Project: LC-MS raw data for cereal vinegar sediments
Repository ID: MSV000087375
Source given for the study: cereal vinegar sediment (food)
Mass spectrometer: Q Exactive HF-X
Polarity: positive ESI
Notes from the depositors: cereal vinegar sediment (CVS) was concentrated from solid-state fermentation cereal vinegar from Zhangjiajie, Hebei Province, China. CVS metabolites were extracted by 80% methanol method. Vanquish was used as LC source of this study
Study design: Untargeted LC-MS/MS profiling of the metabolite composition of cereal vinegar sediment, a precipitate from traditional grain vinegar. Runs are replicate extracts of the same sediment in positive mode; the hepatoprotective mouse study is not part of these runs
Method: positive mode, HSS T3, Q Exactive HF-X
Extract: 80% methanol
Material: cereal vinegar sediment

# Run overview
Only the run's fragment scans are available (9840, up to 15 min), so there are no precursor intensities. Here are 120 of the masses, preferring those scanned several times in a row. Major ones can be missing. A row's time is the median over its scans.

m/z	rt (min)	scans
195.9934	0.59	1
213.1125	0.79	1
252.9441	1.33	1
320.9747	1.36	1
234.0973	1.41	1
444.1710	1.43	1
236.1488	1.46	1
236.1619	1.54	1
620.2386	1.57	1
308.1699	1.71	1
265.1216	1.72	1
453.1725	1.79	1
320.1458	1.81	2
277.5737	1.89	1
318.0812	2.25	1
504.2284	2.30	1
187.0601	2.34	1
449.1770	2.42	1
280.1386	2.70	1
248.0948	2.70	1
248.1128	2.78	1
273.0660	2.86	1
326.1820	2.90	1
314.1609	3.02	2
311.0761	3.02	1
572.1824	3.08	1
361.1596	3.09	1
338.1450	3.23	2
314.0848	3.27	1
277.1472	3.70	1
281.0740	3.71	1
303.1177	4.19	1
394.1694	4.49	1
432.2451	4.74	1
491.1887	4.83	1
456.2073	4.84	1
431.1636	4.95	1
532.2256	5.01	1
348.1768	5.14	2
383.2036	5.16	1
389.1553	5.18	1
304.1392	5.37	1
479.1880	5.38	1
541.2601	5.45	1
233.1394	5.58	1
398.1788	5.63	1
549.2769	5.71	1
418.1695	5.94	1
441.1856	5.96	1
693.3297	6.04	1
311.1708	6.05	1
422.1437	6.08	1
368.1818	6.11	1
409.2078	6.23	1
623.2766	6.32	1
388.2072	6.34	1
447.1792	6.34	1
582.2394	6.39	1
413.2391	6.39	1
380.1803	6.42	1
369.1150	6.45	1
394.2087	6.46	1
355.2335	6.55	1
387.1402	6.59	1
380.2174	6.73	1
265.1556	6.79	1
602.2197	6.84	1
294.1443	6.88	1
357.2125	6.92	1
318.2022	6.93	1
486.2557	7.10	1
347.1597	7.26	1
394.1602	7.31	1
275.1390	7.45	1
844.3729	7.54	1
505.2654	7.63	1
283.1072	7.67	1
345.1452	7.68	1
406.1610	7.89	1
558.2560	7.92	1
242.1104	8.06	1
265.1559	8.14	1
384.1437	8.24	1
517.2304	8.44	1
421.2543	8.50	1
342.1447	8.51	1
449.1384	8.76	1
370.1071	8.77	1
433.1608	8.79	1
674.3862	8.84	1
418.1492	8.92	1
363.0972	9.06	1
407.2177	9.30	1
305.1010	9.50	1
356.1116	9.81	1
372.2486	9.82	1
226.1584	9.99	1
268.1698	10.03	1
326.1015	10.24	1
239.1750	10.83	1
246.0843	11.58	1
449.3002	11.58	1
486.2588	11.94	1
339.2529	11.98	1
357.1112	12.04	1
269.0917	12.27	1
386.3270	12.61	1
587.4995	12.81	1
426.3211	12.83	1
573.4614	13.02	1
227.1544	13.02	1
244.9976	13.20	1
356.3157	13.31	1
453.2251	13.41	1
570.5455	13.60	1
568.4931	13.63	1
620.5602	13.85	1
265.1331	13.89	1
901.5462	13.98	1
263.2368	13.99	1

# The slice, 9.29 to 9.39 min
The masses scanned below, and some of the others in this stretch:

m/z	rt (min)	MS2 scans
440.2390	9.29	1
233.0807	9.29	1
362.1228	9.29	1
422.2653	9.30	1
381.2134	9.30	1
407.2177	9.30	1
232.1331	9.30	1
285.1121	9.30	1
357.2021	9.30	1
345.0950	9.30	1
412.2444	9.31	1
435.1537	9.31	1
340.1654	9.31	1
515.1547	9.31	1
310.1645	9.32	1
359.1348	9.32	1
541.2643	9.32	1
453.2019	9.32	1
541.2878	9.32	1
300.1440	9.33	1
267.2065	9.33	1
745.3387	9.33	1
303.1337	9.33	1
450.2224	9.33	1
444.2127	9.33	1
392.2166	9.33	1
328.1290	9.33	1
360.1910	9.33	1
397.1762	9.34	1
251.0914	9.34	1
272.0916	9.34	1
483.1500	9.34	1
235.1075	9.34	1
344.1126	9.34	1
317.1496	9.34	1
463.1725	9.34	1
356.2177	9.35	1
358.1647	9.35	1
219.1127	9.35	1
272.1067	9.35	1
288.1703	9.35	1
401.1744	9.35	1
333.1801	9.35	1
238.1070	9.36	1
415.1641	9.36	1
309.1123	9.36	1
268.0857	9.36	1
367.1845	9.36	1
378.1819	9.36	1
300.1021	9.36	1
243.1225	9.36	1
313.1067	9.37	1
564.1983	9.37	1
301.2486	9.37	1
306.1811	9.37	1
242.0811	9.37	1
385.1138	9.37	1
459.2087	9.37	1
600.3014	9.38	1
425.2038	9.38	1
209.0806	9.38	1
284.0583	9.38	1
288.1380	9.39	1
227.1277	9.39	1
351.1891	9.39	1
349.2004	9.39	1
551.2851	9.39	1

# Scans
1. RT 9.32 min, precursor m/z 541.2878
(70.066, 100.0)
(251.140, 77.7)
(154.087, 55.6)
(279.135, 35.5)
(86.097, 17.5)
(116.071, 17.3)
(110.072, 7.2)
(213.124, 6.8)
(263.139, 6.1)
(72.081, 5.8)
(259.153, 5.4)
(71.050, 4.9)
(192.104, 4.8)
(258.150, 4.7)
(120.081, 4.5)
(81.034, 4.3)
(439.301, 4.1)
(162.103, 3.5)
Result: Small ions: 154.087 C8H12NO2+, 116.071 C5H10NO2+, 110.072 C5H8N3+, 86.097 C5H12N+, 72.081 C4H10N+, 70.066 C4H8N+. Commonly read as 86.097 (leucine or isoleucine immonium), 70.066 (proline immonium), though other structures fit. No confident formula. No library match.

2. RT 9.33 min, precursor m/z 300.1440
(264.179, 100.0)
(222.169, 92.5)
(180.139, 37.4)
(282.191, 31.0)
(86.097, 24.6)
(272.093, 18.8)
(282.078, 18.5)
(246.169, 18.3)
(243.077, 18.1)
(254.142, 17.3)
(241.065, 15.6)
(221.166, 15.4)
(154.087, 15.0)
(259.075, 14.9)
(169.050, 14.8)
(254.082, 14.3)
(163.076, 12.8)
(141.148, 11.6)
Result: The ion is C14H22NO6+. Another ion of the same compound would help confirm this. Much of the strong signal is not assigned to this ion.

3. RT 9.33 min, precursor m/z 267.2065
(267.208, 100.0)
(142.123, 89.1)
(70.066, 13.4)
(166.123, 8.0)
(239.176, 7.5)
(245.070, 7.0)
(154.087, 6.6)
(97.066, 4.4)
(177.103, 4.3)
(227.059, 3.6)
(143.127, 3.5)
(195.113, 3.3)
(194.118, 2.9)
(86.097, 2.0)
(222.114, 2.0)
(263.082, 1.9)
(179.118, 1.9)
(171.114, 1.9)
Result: The ion is C15H27N2O2+. Estimated probability 0.98.
Peak assignments: 70.066 C4H8N+ (loss of C11H19NO2) | 97.066 C6H9O+ (loss of C9H18N2O) | 142.123 C8H16NO+ (loss of C7H11NO) | 154.087 C8H12NO2+ (loss of C7H15N) | 166.123 C10H16NO+ (loss of C5H11NO) | 239.176 C13H23N2O2+ (loss of C2H4) | 267.208 C15H27N2O2+ (precursor)

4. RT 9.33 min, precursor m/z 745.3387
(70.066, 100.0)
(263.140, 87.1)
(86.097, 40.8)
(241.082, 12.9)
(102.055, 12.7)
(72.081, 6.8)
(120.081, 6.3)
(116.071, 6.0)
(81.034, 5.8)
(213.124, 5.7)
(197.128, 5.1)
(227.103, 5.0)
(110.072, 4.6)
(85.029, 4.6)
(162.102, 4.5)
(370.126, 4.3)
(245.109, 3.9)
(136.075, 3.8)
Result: Small ions: 120.081 C8H10N+, 116.071 C5H10NO2+, 102.055 C4H8NO2+, 86.097 C5H12N+, 81.034 C5H5O+, 72.081 C4H10N+, 70.066 C4H8N+. Commonly read as 86.097 (leucine or isoleucine immonium), 70.066 (proline immonium), though other structures fit. No confident formula. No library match.

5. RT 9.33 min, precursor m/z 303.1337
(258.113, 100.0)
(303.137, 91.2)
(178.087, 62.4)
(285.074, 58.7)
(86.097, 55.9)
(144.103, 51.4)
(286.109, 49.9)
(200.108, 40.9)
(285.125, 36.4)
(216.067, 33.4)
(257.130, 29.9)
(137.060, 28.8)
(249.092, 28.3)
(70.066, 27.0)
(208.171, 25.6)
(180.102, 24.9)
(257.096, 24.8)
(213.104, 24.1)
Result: Ion C16H19N2O4+, likely [M+H]+ of C16H18N2O4; structure open. Estimated probability 0.83.
Peak assignments: 70.066 C4H8N+ | 86.097 C5H12N+ | 137.060 C8H9O2+ (loss of C8H10N2O2) | 144.103 C7H14NO2+ (loss of C9H5NO2) | 178.087 C10H12NO2+ (loss of C6H7NO2) | 180.102 C10H14NO2+ (loss of C6H5NO2) | 200.108 C13H14NO+ (loss of C3H5NO3) | 213.104 C13H13N2O+ (loss of C3H6O3) | 216.067 C12H10NO3+ (loss of C4H9NO) | 257.130 C15H17N2O2+ (loss of CH2O2) | 285.125 C16H17N2O3+ (loss of H2O) | 286.109 C16H16NO4+ (loss of NH3) | 303.137 C16H19N2O4+ (precursor)

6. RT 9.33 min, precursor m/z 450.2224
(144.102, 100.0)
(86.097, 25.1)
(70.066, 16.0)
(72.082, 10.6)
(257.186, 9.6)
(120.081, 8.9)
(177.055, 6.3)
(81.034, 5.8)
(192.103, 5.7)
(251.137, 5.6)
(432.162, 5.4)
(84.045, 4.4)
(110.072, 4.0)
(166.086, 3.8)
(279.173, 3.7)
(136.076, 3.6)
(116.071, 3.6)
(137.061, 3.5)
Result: Small ions: 144.102 C7H14NO2+, 120.081 C8H10N+, 86.097 C5H12N+, 81.034 C5H5O+, 72.082 C4H10N+, 70.066 C4H8N+. Commonly read as 86.097 (leucine or isoleucine immonium), 70.066 (proline immonium), though other structures fit. No confident formula. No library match.

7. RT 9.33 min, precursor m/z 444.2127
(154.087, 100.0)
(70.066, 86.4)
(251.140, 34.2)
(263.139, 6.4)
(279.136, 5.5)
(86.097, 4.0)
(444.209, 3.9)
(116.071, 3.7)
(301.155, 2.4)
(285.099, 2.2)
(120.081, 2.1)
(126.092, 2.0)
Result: Candidate ion formulas, none certain: C23H30N3O6+, score 0.85. If right, neutral C23H29N3O6, [M+H]+. If C23H30N3O6+: fragment formulas: 279.136 C14H19N2O4+, 263.139 C14H19N2O3+, 251.140 C13H19N2O3+, 154.087 C8H12NO2+, 70.066 C4H8N+. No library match.

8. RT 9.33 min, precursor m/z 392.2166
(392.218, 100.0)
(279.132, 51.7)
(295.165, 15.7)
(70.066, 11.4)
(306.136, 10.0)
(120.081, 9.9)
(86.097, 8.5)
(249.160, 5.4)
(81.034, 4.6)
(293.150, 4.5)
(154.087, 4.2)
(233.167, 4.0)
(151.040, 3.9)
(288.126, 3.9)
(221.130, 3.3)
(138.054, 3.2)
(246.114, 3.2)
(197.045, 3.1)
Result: Best ion formula, uncertain: C18H31N3NaO5+. Another ion of the same compound would help confirm this. Estimated probability 0.51.
Peak assignments: 70.066 C4H8N+ | 81.034 C5H5O+ | 86.097 C5H12N+ | 120.081 C8H10N+ | 138.054 C5H9NNaO2+ | 151.040 C8H7O3+ | 154.087 C8H12NO2+ | 197.045 C9H9O5+ (loss of C9H22N3Na) | 221.130 C12H17N2O2+ (loss of C6H14NNaO3) | 249.160 C14H21N2O2+ (loss of C4H10NNaO3) | 279.132 C12H20N2NaO4+ (loss of C6H11NO) | 293.150 C15H21N2O4+ | 295.165 C13H24N2NaO4+ (loss of C5H7NO) | 392.218 C18H31N3NaO5+ (precursor)

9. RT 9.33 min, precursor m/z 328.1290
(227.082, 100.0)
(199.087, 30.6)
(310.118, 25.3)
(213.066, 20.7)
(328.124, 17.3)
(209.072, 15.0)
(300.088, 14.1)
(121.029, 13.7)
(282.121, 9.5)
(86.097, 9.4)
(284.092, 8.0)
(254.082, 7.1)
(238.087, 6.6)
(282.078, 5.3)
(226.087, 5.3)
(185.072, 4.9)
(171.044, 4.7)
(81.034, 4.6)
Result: Best ion formula, uncertain: C17H18N3O4+. Estimated probability 0.72.
Peak assignments: 81.034 C5H5O+ | 86.097 C5H12N+ | 121.029 C7H5O2+ | 171.044 C11H7O2+ (loss of C6H11N3O2) | 185.072 C11H9N2O+ (loss of C6H9NO3) | 199.087 C12H11N2O+ (loss of C5H7NO3) | 209.072 C13H9N2O+ (loss of C4H9NO3) | 213.066 C12H9N2O2+ (loss of C5H9NO2) | 226.087 C14H12NO2+ (loss of C3H6N2O2) | 227.082 C13H11N2O2+ (loss of C4H7NO2) | 238.087 C15H12NO2+ (loss of C2H6N2O2) | 254.082 C15H12NO3+ (loss of C2H6N2O) | 282.078 C16H12NO4+ (loss of CH6N2) | 284.092 C16H14NO4+ (loss of CH4N2)

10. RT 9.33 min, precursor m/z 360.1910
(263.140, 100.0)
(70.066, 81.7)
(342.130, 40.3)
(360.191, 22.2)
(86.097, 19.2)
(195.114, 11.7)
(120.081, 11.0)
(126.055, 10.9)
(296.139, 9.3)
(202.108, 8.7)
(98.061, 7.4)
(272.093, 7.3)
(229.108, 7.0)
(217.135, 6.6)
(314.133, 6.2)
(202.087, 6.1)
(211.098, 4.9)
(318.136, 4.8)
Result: Tentatively Pro-Pro-Phe, O=C(O)C(Cc1ccccc1)NC(=O)C1CCCN1C(=O)C1CCCN1 or a related isomer (C19H25N3O4, [M+H]+). Estimated probability 0.52.
Chance of each structure for C19H25N3O4 [M+H]+: Pro-Pro-Phe, O=C(O)C(Cc1ccccc1)NC(=O)C1CCCN1C(=O)C1CCCN1 (0.49) | not listed (0.51)
Peak assignments: 70.066 C4H8N+ | 86.097 C5H12N+ | 98.061 C5H8NO+ | 120.081 C8H10N+ | 126.055 C6H8NO2+ | 195.114 C10H15N2O2+ (loss of C9H11NO2) | 202.087 C12H12NO2+ (loss of C7H14N2O2) | 202.108 C9H16NO4+ (loss of C10H10N2) | 211.098 C11H15O4+ (loss of C8H11N3) | 217.135 C13H17N2O+ (loss of C6H9NO3) | 263.140 C14H19N2O3+ (loss of C5H7NO) | 272.093 C15H14NO4+ (loss of C4H12N2) | 360.191 C19H26N3O4+ (precursor)

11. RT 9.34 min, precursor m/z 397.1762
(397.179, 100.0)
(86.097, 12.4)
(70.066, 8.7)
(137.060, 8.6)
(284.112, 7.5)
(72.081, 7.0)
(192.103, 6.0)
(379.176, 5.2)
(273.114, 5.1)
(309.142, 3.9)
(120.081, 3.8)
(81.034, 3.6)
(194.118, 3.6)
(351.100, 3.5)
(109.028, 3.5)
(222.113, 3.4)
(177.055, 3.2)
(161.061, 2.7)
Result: Small ions: 109.028 C6H5O2+, 86.097 C5H12N+, 81.034 C5H5O+, 72.081 C4H10N+, 70.066 C4H8N+. Commonly read as 86.097 (leucine or isoleucine immonium), 70.066 (proline immonium), though other structures fit. Candidate ion formulas, none certain: C22H25N2O5+, score 0.17. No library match.

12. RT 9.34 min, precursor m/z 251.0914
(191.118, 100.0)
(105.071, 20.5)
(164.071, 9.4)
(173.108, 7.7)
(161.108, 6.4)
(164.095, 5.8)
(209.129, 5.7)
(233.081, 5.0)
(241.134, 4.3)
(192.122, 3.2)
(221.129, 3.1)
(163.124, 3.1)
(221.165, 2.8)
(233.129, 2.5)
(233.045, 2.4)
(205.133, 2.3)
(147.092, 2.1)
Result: Best ion formula, uncertain: C13H15O5+. Another ion of the same compound would help confirm this.

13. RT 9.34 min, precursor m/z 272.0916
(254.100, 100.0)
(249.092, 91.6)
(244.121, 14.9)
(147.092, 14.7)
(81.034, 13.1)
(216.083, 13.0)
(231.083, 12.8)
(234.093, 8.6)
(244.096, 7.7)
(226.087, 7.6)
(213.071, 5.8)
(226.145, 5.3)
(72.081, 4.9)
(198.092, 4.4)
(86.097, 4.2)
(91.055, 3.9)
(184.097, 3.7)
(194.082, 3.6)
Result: Best ion formula, uncertain: C15H14NO4+. Another ion of the same compound would help confirm this.

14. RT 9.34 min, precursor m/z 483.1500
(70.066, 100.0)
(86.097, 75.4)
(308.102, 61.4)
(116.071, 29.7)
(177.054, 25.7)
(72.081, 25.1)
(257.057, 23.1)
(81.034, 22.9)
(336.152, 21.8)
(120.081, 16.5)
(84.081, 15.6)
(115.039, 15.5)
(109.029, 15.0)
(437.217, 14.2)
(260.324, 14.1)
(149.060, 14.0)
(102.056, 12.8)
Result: Small ions: 120.081 C8H10N+, 116.071 C5H10NO2+, 115.039 C5H7O3+, 109.029 C6H5O2+, 102.056 C4H8NO2+, 86.097 C5H12N+, 84.081 C5H10N+, 81.034 C5H5O+, 72.081 C4H10N+, 70.066 C4H8N+. Commonly read as 120.081 (phenylalanine immonium), 86.097 (leucine or isoleucine immonium), 84.081 (lysine or pipecolate immonium), though other structures fit. No confident formula. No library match.

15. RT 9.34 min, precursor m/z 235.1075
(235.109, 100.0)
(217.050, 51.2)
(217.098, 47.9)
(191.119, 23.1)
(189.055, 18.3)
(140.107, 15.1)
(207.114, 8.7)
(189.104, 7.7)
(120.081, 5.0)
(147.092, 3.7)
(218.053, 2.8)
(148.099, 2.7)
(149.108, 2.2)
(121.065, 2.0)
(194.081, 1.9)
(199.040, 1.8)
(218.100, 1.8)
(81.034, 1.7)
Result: The ion is C12H15N2O3+. Estimated probability 0.99.
Peak assignments: 120.081 C8H10N+ (loss of C4H5NO3) | 147.092 C9H11N2+ (loss of C3H4O3) | 149.108 C9H13N2+ (loss of C3H2O3) | 189.055 C11H9O3+ (loss of CH6N2) | 189.104 C11H13N2O+ (loss of CH2O2) | 191.119 C11H15N2O+ (loss of CO2) | 207.114 C11H15N2O2+ (loss of CO) | 217.098 C12H13N2O2+ (loss of H2O) | 235.109 C12H15N2O3+ (precursor)

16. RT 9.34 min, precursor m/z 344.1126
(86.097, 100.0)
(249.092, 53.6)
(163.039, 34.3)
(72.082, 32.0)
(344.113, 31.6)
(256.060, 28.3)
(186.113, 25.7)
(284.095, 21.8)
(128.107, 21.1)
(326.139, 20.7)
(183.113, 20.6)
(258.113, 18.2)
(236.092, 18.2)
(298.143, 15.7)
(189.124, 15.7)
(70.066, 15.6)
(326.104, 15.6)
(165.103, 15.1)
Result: Neutral losses: H2O to 326.104, C3H2O3 to 258.113. Small ions: 165.103 C9H13N2O+, 128.107 C7H14NO+, 86.097 C5H12N+, 72.082 C4H10N+, 70.066 C4H8N+. Commonly read as 86.097 (leucine or isoleucine immonium), 70.066 (proline immonium), though other structures fit. No confident formula. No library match.

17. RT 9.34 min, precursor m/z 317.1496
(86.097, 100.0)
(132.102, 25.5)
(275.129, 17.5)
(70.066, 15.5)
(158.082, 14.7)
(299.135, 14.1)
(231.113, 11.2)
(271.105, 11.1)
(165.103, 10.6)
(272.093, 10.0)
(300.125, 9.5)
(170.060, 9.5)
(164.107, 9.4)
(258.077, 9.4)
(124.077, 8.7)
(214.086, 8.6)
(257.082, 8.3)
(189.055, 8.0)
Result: The ion is C17H21N2O4+. Estimated probability 0.99.
Peak assignments: 70.066 C4H8N+ | 86.097 C5H12N+ | 124.077 C7H10NO+ (loss of C10H11NO3) | 132.102 C6H14NO2+ (loss of C11H7NO2) | 158.082 C7H12NO3+ (loss of C10H9NO) | 164.107 C10H14NO+ (loss of C7H7NO3) | 165.103 C9H13N2O+ (loss of C8H8O3) | 170.060 C11H8NO+ (loss of C6H13NO3) | 189.055 C11H9O3+ (loss of C6H12N2O) | 214.086 C13H12NO2+ (loss of C4H9NO2) | 231.113 C13H15N2O2+ (loss of C4H6O2) | 257.082 C15H13O4+ (loss of C2H8N2) | 258.077 C14H12NO4+ (loss of C3H9N) | 272.093 C15H14NO4+ (loss of C2H7N) | 275.129 C16H19O4+ (loss of CH2N2) | 300.125 C17H18NO4+ (loss of NH3)

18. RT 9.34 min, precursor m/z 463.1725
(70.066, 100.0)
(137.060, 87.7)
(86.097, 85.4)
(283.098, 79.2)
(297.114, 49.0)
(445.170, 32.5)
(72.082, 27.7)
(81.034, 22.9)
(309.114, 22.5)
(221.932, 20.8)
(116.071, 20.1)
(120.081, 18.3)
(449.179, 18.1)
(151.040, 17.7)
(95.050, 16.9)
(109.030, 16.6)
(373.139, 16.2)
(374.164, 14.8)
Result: Small ions: 120.081 C8H10N+, 116.071 C5H10NO2+, 95.050 C6H7O+, 86.097 C5H12N+, 81.034 C5H5O+, 72.082 C4H10N+, 70.066 C4H8N+. Commonly read as 120.081 (phenylalanine immonium), 86.097 (leucine or isoleucine immonium), 70.066 (proline immonium), though other structures fit. No confident formula. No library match.

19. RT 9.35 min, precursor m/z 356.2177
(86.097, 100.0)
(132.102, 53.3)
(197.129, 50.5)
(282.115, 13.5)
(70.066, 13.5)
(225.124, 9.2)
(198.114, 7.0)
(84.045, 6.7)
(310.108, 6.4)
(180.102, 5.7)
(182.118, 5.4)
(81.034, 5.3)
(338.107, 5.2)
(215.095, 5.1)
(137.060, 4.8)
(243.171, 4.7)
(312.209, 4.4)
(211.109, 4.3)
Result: The ion is C17H30N3O5+. Estimated probability 1.00.
Peak assignments: 70.066 C4H8N+ | 81.034 C5H5O+ | 84.045 C4H6NO+ | 86.097 C5H12N+ | 132.102 C6H14NO2+ | 137.060 C8H9O2+ | 180.102 C10H14NO2+ (loss of C7H16N2O3) | 182.118 C10H16NO2+ (loss of C7H14N2O3) | 197.129 C10H17N2O2+ (loss of C7H13NO3) | 198.114 C10H16NO3+ (loss of C7H14N2O2) | 211.109 C10H15N2O3+ (loss of C7H15NO2) | 225.124 C11H17N2O3+ (loss of C6H13NO2) | 243.171 C12H23N2O3+ (loss of C5H7NO2)

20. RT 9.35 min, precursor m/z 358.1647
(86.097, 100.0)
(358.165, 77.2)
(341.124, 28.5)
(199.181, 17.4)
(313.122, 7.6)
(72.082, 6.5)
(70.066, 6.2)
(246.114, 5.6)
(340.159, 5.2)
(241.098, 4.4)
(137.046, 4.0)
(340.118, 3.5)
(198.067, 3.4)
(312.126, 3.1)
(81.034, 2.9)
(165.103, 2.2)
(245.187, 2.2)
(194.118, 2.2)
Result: Small ions: 86.097 C5H12N+, 70.066 C4H8N+. Commonly read as 86.097 (leucine or isoleucine immonium), though other structures fit. No confident formula. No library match.

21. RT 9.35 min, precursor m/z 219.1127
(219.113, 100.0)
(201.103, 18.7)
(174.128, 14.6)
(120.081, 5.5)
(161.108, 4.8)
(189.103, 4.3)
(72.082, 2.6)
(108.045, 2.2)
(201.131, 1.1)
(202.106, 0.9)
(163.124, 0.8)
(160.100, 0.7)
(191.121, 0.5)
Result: Ion C12H15N2O2+, likely [M+H]+ of C12H14N2O2; structure open. Estimated probability 0.77.
Chance of each structure for C12H14N2O2 [M+H]+: 2-oxo-2-(4-phenylpiperazin-1-yl)acetaldehyde, O=CC(=O)N1CCN(c2ccccc2)CC1 (0.18) | not listed (0.82)
Peak assignments: 72.082 C4H10N+ (loss of C8H5NO2) | 108.045 C6H6NO+ (loss of C6H9NO) | 120.081 C8H10N+ (loss of C4H5NO2) | 161.108 C10H13N2+ (loss of C2H2O2) | 163.124 C10H15N2+ (loss of C2O2) | 189.103 C11H13N2O+ (loss of CH2O) | 201.103 C12H13N2O+ (loss of H2O) | 219.113 C12H15N2O2+ (precursor)

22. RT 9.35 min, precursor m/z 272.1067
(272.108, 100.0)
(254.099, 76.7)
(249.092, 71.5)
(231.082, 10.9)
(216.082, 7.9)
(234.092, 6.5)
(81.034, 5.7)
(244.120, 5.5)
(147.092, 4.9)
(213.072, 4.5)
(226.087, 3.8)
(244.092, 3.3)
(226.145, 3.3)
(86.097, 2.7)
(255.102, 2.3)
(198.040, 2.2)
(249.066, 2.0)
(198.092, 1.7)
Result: Neutral losses: H2O to 254.099. Small ions: 147.092 C9H11N2+, 81.034 C5H5O+. No confident formula. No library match.

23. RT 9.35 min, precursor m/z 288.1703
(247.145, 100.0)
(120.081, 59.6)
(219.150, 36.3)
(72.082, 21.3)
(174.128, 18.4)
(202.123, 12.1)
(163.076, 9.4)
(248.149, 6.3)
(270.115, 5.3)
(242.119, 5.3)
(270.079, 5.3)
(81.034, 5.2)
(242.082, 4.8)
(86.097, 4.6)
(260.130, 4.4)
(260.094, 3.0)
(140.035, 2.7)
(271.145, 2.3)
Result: Best ion formula, uncertain: C16H22N3O2+. Estimated probability 0.72.
Peak assignments: 72.082 C4H10N+ | 81.034 C5H5O+ | 86.097 C5H12N+ | 120.081 C8H10N+ (loss of C8H12N2O2) | 163.076 C10H11O2+ (loss of C6H11N3) | 174.128 C12H16N+ (loss of C4H6N2O2) | 202.123 C13H16NO+ (loss of C3H6N2O) | 219.150 C13H19N2O+ (loss of C3H3NO) | 242.119 C15H16NO2+ (loss of CH6N2) | 247.145 C14H19N2O2+ (loss of C2H3N)

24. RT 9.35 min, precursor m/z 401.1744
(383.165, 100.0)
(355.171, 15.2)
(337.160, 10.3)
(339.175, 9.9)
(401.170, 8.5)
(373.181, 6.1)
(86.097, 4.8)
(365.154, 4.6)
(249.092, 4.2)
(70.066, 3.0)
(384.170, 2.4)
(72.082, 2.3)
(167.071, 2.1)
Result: Neutral losses: H2O to 383.165, CH2O2 to 355.171, CH2O2 + H2O to 337.160. Candidate ion formulas, none certain: C18H29N2O6S+, score 0.42. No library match.

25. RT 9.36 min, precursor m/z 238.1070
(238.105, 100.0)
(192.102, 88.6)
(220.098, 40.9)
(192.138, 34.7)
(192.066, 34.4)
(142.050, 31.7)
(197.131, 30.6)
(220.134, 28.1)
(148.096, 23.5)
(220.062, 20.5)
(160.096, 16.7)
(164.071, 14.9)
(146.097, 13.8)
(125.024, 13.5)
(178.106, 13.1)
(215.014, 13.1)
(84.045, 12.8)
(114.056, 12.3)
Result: Neutral losses: H2O to 220.098, CH2O2 to 192.102, C2H6O to 192.066. Small ions: 146.097 C10H12N+, 142.050 C6H8NO3+, 125.024 C6H5O3+, 114.056 C5H8NO2+, 84.045 C4H6NO+. No confident formula. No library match.

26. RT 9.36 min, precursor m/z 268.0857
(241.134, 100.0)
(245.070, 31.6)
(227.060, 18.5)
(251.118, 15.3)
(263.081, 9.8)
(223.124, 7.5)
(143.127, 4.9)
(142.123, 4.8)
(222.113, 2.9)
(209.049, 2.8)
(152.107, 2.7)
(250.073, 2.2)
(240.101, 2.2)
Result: Likely calcium adduct ion: CaC12H17N2ONa+. Estimated probability 0.54.

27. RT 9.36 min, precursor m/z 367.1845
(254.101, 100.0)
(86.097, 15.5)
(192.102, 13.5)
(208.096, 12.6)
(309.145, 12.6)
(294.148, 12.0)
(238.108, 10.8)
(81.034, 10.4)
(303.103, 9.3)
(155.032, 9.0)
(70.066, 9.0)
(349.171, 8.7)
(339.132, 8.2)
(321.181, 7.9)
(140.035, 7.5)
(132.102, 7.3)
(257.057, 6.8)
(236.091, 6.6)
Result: Best ion formula, uncertain: C16H28N2NaO6+. Another ion of the same compound would help confirm this. Estimated probability 0.70.
Peak assignments: 70.066 C4H8N+ | 81.034 C5H5O+ | 86.097 C5H12N+ | 132.102 C6H14NO2+ | 140.035 C6H6NO3+ | 155.032 C5H8NaO4+ | 192.102 C11H14NO2+ | 208.096 C9H15NNaO3+ (loss of C7H13NO3) | 236.091 C10H15NNaO4+ (loss of C6H13NO2) | 238.108 C12H16NO4+ | 254.101 C10H17NNaO5+ (loss of C6H11NO) | 294.148 C16H22O5+• | 321.181 C15H26N2NaO4+ (loss of CH2O2)

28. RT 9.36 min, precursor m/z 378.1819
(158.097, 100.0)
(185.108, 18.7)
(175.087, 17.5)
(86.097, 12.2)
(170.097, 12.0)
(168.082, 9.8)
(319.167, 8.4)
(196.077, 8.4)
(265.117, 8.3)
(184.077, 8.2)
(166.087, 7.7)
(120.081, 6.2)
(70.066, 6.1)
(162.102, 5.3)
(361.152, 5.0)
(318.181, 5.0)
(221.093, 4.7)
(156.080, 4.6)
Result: Ion C22H24N3O3+, likely [M+H]+ of C22H23N3O3; structure open. Estimated probability 0.99.
Peak assignments: 70.066 C4H8N+ | 86.097 C5H12N+ | 120.081 C8H10N+ | 158.097 C11H12N+ | 162.102 C9H12N3+ | 166.087 C9H12NO2+ | 168.082 C12H10N+ | 170.097 C12H12N+ | 175.087 C10H11N2O+ | 184.077 C12H10NO+ (loss of C10H14N2O2) | 185.108 C12H13N2+ (loss of C10H11NO3) | 196.077 C13H10NO+ (loss of C9H14N2O2) | 221.093 C11H13N2O3+ (loss of C11H11N)

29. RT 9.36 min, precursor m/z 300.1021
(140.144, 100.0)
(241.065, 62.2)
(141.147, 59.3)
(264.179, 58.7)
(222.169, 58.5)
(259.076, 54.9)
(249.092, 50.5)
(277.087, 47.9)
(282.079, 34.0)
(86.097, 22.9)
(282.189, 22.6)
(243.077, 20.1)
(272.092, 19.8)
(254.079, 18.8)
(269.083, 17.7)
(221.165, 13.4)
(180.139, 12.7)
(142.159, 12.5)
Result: Small ions: 86.097 C5H12N+. Commonly read as 86.097 (leucine or isoleucine immonium), though other structures fit. No confident formula. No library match.

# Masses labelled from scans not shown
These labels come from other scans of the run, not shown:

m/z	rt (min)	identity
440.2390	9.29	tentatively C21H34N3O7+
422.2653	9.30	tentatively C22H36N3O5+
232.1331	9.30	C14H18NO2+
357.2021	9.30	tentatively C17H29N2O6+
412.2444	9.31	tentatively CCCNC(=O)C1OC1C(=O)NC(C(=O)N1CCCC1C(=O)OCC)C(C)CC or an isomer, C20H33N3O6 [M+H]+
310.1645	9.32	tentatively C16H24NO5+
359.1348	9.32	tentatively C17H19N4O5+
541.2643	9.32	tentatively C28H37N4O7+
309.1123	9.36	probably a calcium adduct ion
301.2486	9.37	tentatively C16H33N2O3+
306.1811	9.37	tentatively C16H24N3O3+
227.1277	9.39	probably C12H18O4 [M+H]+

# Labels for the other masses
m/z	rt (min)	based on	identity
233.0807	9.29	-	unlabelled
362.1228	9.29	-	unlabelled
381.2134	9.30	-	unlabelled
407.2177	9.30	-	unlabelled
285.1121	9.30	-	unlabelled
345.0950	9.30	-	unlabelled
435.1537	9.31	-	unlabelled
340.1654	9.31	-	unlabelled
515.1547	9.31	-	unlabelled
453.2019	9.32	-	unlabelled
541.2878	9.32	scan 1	unlabelled
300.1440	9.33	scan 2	probably C14H22NO6+ (the spectrum may be mixed)
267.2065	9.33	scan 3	C15H27N2O2+
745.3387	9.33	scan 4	unlabelled
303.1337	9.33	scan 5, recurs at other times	probably C16H18N2O4 [M+H]+ (perhaps background, or a peak's tail)
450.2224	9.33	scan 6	unlabelled
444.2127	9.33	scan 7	unlabelled
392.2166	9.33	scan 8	tentatively C18H31N3NaO5+
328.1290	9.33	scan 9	tentatively C17H18N3O4+
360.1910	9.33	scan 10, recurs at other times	tentatively Pro-Pro-Phe or an isomer, C19H25N3O4 [M+H]+ (perhaps background, or a peak's tail)
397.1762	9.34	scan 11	unlabelled
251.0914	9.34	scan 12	tentatively C13H15O5+
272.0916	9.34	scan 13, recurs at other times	tentatively C15H14NO4+ (perhaps background, or a peak's tail)
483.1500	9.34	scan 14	unlabelled
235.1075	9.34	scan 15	C12H15N2O3+
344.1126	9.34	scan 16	unlabelled
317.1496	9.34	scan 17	C17H21N2O4+
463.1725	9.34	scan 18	unlabelled
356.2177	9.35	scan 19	C17H30N3O5+
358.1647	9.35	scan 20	unlabelled
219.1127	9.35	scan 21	probably C12H14N2O2 [M+H]+
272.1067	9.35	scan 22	unlabelled
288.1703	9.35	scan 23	tentatively C16H22N3O2+
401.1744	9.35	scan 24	unlabelled
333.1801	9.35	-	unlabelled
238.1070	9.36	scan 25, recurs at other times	unlabelled (perhaps background, or a peak's tail)
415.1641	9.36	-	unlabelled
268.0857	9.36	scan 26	probably a calcium adduct ion
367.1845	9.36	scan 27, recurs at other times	tentatively C16H28N2NaO6+ (perhaps background, or a peak's tail)
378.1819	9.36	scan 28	probably C22H23N3O3 [M+H]+
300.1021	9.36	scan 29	unlabelled
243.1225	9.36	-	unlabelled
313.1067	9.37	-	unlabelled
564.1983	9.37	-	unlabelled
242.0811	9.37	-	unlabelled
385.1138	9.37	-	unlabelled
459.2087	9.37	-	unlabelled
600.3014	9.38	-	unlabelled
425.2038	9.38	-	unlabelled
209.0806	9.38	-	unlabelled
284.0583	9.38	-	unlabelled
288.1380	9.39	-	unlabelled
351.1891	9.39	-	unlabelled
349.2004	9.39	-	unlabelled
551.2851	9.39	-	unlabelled